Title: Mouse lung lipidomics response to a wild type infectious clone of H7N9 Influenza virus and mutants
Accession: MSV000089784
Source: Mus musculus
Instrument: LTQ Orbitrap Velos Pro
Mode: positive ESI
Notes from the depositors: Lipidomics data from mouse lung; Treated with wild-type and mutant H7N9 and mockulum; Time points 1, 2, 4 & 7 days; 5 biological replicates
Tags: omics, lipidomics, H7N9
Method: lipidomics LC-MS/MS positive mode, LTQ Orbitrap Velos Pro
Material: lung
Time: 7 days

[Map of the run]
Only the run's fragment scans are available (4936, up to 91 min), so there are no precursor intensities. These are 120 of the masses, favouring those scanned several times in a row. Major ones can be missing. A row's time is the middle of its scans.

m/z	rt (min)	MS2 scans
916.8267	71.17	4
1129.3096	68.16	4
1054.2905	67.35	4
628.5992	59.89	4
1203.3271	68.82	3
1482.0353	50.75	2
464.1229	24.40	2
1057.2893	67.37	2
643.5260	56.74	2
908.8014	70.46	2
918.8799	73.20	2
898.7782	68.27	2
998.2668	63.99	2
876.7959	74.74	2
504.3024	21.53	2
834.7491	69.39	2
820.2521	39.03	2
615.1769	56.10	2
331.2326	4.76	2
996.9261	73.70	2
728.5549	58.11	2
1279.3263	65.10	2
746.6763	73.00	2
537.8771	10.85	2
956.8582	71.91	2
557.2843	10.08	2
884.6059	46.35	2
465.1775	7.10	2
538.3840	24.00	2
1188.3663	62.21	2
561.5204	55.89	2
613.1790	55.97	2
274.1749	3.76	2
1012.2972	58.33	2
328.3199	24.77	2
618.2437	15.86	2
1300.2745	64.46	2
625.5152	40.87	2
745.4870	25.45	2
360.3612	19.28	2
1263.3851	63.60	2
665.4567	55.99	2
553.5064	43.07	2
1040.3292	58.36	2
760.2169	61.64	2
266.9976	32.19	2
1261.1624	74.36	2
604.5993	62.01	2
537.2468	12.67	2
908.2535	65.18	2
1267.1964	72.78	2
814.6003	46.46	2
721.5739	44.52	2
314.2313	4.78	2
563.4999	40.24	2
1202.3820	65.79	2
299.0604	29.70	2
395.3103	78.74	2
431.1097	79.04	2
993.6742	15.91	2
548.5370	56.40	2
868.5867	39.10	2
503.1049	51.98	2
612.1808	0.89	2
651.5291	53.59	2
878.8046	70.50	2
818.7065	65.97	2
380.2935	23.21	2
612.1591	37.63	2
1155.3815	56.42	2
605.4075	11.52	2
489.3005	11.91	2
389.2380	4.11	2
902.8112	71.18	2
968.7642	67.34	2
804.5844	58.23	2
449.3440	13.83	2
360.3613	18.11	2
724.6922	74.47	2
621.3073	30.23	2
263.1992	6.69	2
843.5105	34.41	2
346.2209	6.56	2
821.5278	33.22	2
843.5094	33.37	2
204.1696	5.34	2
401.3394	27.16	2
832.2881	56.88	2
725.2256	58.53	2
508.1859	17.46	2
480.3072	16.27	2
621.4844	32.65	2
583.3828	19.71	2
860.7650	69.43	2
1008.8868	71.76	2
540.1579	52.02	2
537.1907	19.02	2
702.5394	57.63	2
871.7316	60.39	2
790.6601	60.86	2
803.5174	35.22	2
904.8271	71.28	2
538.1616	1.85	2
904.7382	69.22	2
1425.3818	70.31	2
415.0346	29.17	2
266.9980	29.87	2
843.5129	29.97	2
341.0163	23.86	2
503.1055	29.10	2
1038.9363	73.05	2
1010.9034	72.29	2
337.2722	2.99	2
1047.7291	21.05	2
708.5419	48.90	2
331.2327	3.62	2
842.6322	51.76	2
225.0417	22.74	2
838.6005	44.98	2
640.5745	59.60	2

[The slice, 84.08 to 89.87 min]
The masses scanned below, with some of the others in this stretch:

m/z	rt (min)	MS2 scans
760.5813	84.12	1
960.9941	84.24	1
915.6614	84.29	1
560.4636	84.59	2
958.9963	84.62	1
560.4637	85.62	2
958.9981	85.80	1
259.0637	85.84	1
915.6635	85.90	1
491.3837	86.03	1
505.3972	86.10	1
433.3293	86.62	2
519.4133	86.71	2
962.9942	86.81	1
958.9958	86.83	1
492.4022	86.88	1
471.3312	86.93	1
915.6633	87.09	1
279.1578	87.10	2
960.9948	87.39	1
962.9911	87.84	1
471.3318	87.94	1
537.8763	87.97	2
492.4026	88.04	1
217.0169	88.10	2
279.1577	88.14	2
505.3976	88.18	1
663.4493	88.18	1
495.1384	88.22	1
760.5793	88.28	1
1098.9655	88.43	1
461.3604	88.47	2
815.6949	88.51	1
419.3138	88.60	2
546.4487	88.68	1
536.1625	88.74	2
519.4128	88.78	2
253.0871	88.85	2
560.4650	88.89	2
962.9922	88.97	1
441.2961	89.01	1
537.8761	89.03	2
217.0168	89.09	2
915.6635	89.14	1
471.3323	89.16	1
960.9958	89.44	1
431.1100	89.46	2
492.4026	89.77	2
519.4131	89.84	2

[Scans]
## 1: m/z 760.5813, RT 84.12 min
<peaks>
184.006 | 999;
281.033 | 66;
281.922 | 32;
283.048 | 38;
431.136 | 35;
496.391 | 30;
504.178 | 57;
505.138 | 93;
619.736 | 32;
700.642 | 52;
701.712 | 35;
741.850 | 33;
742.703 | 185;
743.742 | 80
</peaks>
Ion formula C42H83NO8P+; adduct and structure open.

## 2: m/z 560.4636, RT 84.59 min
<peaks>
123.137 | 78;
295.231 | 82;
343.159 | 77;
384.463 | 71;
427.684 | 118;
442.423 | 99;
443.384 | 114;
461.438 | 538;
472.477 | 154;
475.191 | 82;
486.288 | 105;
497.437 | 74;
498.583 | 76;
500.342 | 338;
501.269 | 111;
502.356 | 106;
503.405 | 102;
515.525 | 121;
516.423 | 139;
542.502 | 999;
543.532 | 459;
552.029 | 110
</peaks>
Best ion formula, uncertain: C35H62NO4+. This scan alone may not settle the call. Some main peaks are unassigned, so the spectrum may be mixed.

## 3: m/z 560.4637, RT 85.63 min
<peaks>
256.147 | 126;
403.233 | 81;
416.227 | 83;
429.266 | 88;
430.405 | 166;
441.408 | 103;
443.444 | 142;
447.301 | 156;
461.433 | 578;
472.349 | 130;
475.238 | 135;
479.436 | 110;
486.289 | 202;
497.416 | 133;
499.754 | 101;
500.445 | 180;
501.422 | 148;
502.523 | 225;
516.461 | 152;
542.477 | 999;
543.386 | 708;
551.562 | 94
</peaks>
Best ion formula, uncertain: C35H62NO4+. This scan alone may not settle the call.

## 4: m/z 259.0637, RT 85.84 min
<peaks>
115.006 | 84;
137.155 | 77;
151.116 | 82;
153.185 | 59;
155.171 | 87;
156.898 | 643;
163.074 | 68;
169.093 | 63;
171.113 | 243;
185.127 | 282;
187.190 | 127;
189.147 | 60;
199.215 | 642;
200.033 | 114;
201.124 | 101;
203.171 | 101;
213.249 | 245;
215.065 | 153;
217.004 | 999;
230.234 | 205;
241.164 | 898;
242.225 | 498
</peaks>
No confident match or formula.

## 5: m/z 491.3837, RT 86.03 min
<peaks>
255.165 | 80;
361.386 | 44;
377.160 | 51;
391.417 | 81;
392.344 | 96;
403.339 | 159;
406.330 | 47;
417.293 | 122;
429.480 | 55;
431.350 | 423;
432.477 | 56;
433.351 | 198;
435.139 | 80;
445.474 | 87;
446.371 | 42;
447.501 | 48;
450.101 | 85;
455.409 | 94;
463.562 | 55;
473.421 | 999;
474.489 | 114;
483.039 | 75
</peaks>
Best ion formula, uncertain: C29H51N2O4+. This scan alone may not settle the call. Some main peaks are unassigned, so the spectrum may be mixed.

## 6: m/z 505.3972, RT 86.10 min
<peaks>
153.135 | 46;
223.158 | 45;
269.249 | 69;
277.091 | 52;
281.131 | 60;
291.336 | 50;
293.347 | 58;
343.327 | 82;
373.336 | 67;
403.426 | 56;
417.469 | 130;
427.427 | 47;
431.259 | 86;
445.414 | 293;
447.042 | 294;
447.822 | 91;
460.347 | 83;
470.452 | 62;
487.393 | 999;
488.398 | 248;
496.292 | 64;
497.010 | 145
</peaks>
Best ion formula, uncertain: C30H53N2O4+.

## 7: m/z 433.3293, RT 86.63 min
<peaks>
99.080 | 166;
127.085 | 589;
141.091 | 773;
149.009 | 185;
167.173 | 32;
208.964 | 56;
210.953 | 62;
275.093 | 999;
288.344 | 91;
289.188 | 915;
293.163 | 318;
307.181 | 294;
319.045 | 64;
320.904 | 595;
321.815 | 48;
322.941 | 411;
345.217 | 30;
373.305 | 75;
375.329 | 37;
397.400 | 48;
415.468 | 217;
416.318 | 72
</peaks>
Best ion formula, uncertain: C27H45O4+. Some main peaks are unassigned, so the spectrum may be mixed.

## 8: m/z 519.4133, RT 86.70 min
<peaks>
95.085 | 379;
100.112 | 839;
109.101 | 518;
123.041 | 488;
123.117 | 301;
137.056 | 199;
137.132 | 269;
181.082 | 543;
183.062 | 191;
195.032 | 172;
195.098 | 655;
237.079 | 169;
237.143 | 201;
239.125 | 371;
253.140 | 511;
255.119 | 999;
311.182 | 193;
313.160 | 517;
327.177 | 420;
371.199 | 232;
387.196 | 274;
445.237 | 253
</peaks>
Fragments with one fitting formula: 137.132 C10H17+, 123.117 C9H15+, 109.101 C8H13+, 100.112 C6H14N+, 95.085 C7H11+.

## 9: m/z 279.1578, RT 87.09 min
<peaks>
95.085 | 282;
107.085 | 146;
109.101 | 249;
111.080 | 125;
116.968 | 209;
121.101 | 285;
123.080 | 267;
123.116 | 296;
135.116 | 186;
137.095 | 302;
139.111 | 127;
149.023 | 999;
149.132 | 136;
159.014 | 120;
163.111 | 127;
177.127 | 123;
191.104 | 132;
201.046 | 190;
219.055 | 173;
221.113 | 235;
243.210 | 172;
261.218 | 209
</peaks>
Ion formula C16H23O4+; adduct and structure open.
Peak formulas, by exact mass: 177.127: C12H17O+; 163.111: C11H15O+; 149.132: C11H17+; 149.023: C8H5O3+; 139.111: C9H15O+; 137.095: C9H13O+; 135.116: C10H15+; 123.116: C9H15+; 123.080: C8H11O+; 121.101: C9H13+; 111.080: C7H11O+; 109.101: C8H13+; 107.085: C8H11+; 95.085: C7H11+

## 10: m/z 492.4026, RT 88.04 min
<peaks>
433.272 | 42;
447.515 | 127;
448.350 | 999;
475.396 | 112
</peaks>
Best ion formula, uncertain: C30H54NO4+. This scan alone may not settle the call. Some main peaks are unassigned, so the spectrum may be mixed.

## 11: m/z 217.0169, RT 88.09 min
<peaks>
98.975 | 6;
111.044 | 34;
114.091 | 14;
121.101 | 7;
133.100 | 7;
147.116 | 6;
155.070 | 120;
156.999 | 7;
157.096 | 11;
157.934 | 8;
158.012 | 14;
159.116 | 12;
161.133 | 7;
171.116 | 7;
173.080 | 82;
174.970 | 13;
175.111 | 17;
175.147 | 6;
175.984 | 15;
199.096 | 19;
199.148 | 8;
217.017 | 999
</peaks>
Neutral losses: C3H6 to 174.970. Fragments with one fitting formula: 111.044 C6H7O2+.

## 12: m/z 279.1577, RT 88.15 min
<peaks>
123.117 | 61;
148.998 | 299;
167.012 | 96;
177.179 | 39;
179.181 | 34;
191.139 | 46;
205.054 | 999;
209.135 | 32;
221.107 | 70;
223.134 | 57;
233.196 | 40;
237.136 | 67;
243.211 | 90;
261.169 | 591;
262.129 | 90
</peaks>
Ion formula C16H23O4+; adduct and structure open. This scan alone may not settle the call. Some main peaks are unassigned, so the spectrum may be mixed.

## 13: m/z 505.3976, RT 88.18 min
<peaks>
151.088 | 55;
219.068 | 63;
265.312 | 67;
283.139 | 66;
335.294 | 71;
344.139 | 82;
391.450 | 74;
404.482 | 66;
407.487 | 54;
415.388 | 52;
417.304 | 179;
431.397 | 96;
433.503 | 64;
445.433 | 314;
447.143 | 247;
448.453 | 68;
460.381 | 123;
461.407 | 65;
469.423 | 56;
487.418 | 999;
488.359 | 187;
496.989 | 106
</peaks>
Best ion formula, uncertain: C30H53N2O4+. This scan alone may not settle the call. Some main peaks are unassigned, so the spectrum may be mixed.

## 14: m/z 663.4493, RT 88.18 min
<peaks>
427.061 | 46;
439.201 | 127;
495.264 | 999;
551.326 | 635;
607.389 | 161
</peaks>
Likely Tris(2,4-di-tert-butylphenyl)phosphate, CC(C)(C)c1ccc(OP(=O)(Oc2ccc(C(C)(C)C)cc2C(C)(C)C)Oc2ccc(C(C)(C)C)cc2C(C)(C)C)c(C(C)(C)C)c1 (C42H63O4P, [M+H]+). Class: Organic phosphoric acids and derivatives.
Peak formulas, by exact mass: 607.389: C38H56O4P+ loss of C4H8; 551.326: C34H48O4P+; 495.264: C30H40O4P+; 439.201: C26H32O4P+
Structure candidates for C42H63O4P [M+H]+, most likely first: Tris(2,4-di-tert-butylphenyl)phosphate, CC(C)(C)c1ccc(OP(=O)(Oc2ccc(C(C)(C)C)cc2C(C)(C)C)Oc2ccc(C(C)(C)C)cc2C(C)(C)C)c(C(C)(C)C)c1 (80%); tris(3,5-ditert-butylphenyl) phosphate, CC(C)(C)c1cc(OP(=O)(Oc2cc(C(C)(C)C)cc(C(C)(C)C)c2)Oc2cc(C(C)(C)C)cc(C(C)(C)C)c2)cc(C(C)(C)C)c1 (4%); none of these (16%)

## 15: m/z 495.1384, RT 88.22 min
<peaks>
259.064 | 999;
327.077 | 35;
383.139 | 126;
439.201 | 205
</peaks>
Ranked ion formulas (unconfirmed): C23H28O10P+ 0.19.

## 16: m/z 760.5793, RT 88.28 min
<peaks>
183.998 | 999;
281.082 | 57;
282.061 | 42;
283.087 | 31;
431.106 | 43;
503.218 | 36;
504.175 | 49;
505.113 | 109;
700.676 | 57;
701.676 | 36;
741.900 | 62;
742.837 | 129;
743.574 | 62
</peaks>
Best ion formula, uncertain: C42H83NO8P+. This scan alone may not settle the call.

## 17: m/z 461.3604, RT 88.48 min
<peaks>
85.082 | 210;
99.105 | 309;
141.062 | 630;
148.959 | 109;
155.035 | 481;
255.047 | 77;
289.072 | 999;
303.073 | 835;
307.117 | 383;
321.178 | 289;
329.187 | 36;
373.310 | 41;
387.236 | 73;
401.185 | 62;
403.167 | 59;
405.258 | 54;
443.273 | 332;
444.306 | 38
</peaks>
Ion formula C29H49O4+; adduct and structure open. This scan alone may not settle the call. Some main peaks are unassigned, so the spectrum may be mixed.

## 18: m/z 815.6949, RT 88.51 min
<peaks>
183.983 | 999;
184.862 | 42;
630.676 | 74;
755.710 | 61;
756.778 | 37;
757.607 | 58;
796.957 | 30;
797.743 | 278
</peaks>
Best ion formula, uncertain: C47H96N2O6P+. This scan alone may not settle the call. Some main peaks are unassigned, so the spectrum may be mixed.

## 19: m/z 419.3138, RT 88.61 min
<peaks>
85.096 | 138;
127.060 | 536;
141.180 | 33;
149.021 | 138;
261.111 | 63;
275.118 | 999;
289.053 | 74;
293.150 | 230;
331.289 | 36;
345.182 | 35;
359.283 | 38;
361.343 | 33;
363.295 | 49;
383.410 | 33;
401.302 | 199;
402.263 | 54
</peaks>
Best ion formula, uncertain: C26H43O4+. Some main peaks are unassigned, so the spectrum may be mixed.

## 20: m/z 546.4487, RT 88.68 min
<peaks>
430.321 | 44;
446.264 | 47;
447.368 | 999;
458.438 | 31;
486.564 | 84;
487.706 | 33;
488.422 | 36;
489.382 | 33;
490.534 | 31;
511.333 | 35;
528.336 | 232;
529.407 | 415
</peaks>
Best ion formula, uncertain: C34H60NO4+.
Peak formulas, by exact mass: 447.368: C28H49NO3+•

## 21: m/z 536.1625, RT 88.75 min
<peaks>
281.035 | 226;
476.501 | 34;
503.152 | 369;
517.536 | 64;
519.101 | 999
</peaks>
Reads as siloxane background ion. This scan alone may not settle the call.

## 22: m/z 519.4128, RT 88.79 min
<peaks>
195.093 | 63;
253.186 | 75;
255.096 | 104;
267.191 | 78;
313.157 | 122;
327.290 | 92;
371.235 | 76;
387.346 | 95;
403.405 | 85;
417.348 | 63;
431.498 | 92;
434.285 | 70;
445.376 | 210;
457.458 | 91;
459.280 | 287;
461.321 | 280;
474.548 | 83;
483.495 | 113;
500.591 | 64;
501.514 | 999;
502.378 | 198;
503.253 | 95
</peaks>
Best ion formula, uncertain: C31H55N2O4+. This scan alone may not settle the call. Some main peaks are unassigned, so the spectrum may be mixed.

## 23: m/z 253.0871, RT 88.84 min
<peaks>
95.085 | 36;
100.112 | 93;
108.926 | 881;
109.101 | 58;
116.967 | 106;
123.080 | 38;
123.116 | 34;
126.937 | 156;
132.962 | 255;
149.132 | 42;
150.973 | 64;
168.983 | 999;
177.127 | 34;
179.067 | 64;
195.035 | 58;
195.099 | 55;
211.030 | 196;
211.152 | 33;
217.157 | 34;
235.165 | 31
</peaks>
Fragments with one fitting formula: 109.101 C8H13+.

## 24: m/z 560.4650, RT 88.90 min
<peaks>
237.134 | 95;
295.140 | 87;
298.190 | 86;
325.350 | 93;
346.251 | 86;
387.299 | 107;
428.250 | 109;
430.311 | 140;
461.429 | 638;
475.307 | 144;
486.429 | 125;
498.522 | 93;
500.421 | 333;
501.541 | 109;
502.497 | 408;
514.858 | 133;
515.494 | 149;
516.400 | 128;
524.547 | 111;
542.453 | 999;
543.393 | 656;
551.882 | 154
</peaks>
Best ion formula, uncertain: C35H62NO4+.

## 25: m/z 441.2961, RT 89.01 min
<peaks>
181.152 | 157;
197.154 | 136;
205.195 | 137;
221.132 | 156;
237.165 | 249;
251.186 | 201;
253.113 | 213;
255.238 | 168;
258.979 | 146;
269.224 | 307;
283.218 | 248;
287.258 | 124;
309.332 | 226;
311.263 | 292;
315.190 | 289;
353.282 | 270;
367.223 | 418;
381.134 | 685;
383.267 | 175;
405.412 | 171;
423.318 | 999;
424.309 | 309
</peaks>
Best ion formula, uncertain: C26H42NaO4+. This scan alone may not settle the call.

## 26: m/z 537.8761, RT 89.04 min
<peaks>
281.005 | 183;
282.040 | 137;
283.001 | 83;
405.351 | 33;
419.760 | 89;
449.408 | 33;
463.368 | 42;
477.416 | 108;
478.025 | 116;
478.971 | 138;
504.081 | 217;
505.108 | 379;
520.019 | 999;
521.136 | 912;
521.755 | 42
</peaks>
Reads as inorganic or metal-containing ion. This scan alone may not settle the call.

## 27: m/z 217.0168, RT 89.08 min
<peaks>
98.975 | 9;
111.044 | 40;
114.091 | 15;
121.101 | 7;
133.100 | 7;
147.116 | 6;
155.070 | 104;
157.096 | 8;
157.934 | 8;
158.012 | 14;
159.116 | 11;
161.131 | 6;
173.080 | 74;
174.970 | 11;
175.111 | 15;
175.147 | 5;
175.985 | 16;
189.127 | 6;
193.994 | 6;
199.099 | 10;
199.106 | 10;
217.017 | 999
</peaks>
Neutral losses: C3H6 to 174.970. Fragments with one fitting formula: 111.044 C6H7O2+.

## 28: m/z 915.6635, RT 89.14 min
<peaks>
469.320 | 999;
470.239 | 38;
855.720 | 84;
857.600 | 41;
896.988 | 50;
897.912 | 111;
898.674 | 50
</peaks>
Best ion formula, uncertain: C56H92NaO8+. This scan alone may not settle the call.

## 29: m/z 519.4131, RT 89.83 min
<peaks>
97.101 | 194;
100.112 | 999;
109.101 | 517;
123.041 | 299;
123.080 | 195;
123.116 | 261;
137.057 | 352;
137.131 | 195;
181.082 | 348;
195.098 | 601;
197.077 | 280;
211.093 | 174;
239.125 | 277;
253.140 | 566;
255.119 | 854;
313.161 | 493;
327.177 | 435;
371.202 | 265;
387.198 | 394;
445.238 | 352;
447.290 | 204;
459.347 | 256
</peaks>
Fragments with one fitting formula: 123.116 C9H15+, 109.101 C8H13+, 100.112 C6H14N+, 97.101 C7H13+.

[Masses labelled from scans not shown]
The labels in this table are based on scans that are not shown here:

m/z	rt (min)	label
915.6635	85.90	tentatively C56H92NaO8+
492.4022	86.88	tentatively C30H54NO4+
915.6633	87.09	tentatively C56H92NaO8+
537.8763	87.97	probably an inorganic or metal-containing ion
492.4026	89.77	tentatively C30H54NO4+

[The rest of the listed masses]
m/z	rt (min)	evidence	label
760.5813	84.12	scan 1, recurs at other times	C42H83NO8P+ (perhaps background, or a peak's tail)
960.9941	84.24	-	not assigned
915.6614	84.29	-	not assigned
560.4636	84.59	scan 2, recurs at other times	tentatively C35H62NO4+ (the spectrum may be mixed) (perhaps background, or a peak's tail)
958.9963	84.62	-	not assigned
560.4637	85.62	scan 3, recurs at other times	tentatively C35H62NO4+ (perhaps background, or a peak's tail)
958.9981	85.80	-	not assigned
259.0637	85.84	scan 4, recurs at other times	not assigned (perhaps background, or a peak's tail)
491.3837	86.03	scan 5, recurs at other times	tentatively C29H51N2O4+ (the spectrum may be mixed) (perhaps background, or a peak's tail)
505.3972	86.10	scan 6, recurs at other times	tentatively C30H53N2O4+ (perhaps background, or a peak's tail)
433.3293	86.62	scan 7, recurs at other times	tentatively C27H45O4+ (the spectrum may be mixed) (perhaps background, or a peak's tail)
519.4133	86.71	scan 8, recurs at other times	not assigned (perhaps background, or a peak's tail)
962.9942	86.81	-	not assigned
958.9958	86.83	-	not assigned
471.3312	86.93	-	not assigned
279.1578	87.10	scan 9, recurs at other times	C16H23O4+ (perhaps background, or a peak's tail)
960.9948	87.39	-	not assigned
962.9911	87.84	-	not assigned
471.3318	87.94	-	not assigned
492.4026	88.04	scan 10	tentatively C30H54NO4+ (the spectrum may be mixed)
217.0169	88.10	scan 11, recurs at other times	not assigned (perhaps background, or a peak's tail)
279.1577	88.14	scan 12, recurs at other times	probably C16H23O4+ (the spectrum may be mixed) (perhaps background, or a peak's tail)
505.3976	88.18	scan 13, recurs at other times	tentatively C30H53N2O4+ (the spectrum may be mixed) (perhaps background, or a peak's tail)
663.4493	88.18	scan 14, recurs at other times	likely Tris(2,4-di-tert-butylphenyl)phosphate, C42H63O4P [M+H]+, usually a lab contaminant (perhaps background, or a peak's tail)
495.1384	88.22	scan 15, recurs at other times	not assigned (perhaps background, or a peak's tail)
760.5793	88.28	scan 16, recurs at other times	tentatively C42H83NO8P+ (perhaps background, or a peak's tail)
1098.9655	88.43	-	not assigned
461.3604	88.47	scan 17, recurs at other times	probably C29H49O4+ (the spectrum may be mixed) (perhaps background, or a peak's tail)
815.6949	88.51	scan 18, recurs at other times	tentatively C47H96N2O6P+ (the spectrum may be mixed) (perhaps background, or a peak's tail)
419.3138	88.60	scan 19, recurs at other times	tentatively C26H43O4+ (the spectrum may be mixed) (perhaps background, or a peak's tail)
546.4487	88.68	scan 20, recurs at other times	tentatively C34H60NO4+ (perhaps background, or a peak's tail)
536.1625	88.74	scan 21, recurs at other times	probably a siloxane background ion (perhaps background, or a peak's tail)
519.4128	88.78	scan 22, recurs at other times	tentatively C31H55N2O4+ (the spectrum may be mixed) (perhaps background, or a peak's tail)
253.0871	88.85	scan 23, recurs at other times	not assigned (perhaps background, or a peak's tail)
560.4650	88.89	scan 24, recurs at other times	tentatively C35H62NO4+ (perhaps background, or a peak's tail)
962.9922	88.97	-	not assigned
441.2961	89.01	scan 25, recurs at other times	tentatively C26H42NaO4+ (perhaps background, or a peak's tail)
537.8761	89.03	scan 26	probably an inorganic or metal-containing ion
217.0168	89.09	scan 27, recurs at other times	not assigned (perhaps background, or a peak's tail)
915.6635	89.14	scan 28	tentatively C56H92NaO8+
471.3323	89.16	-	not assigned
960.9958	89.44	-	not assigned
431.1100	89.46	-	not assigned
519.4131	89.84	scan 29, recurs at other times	not assigned (perhaps background, or a peak's tail)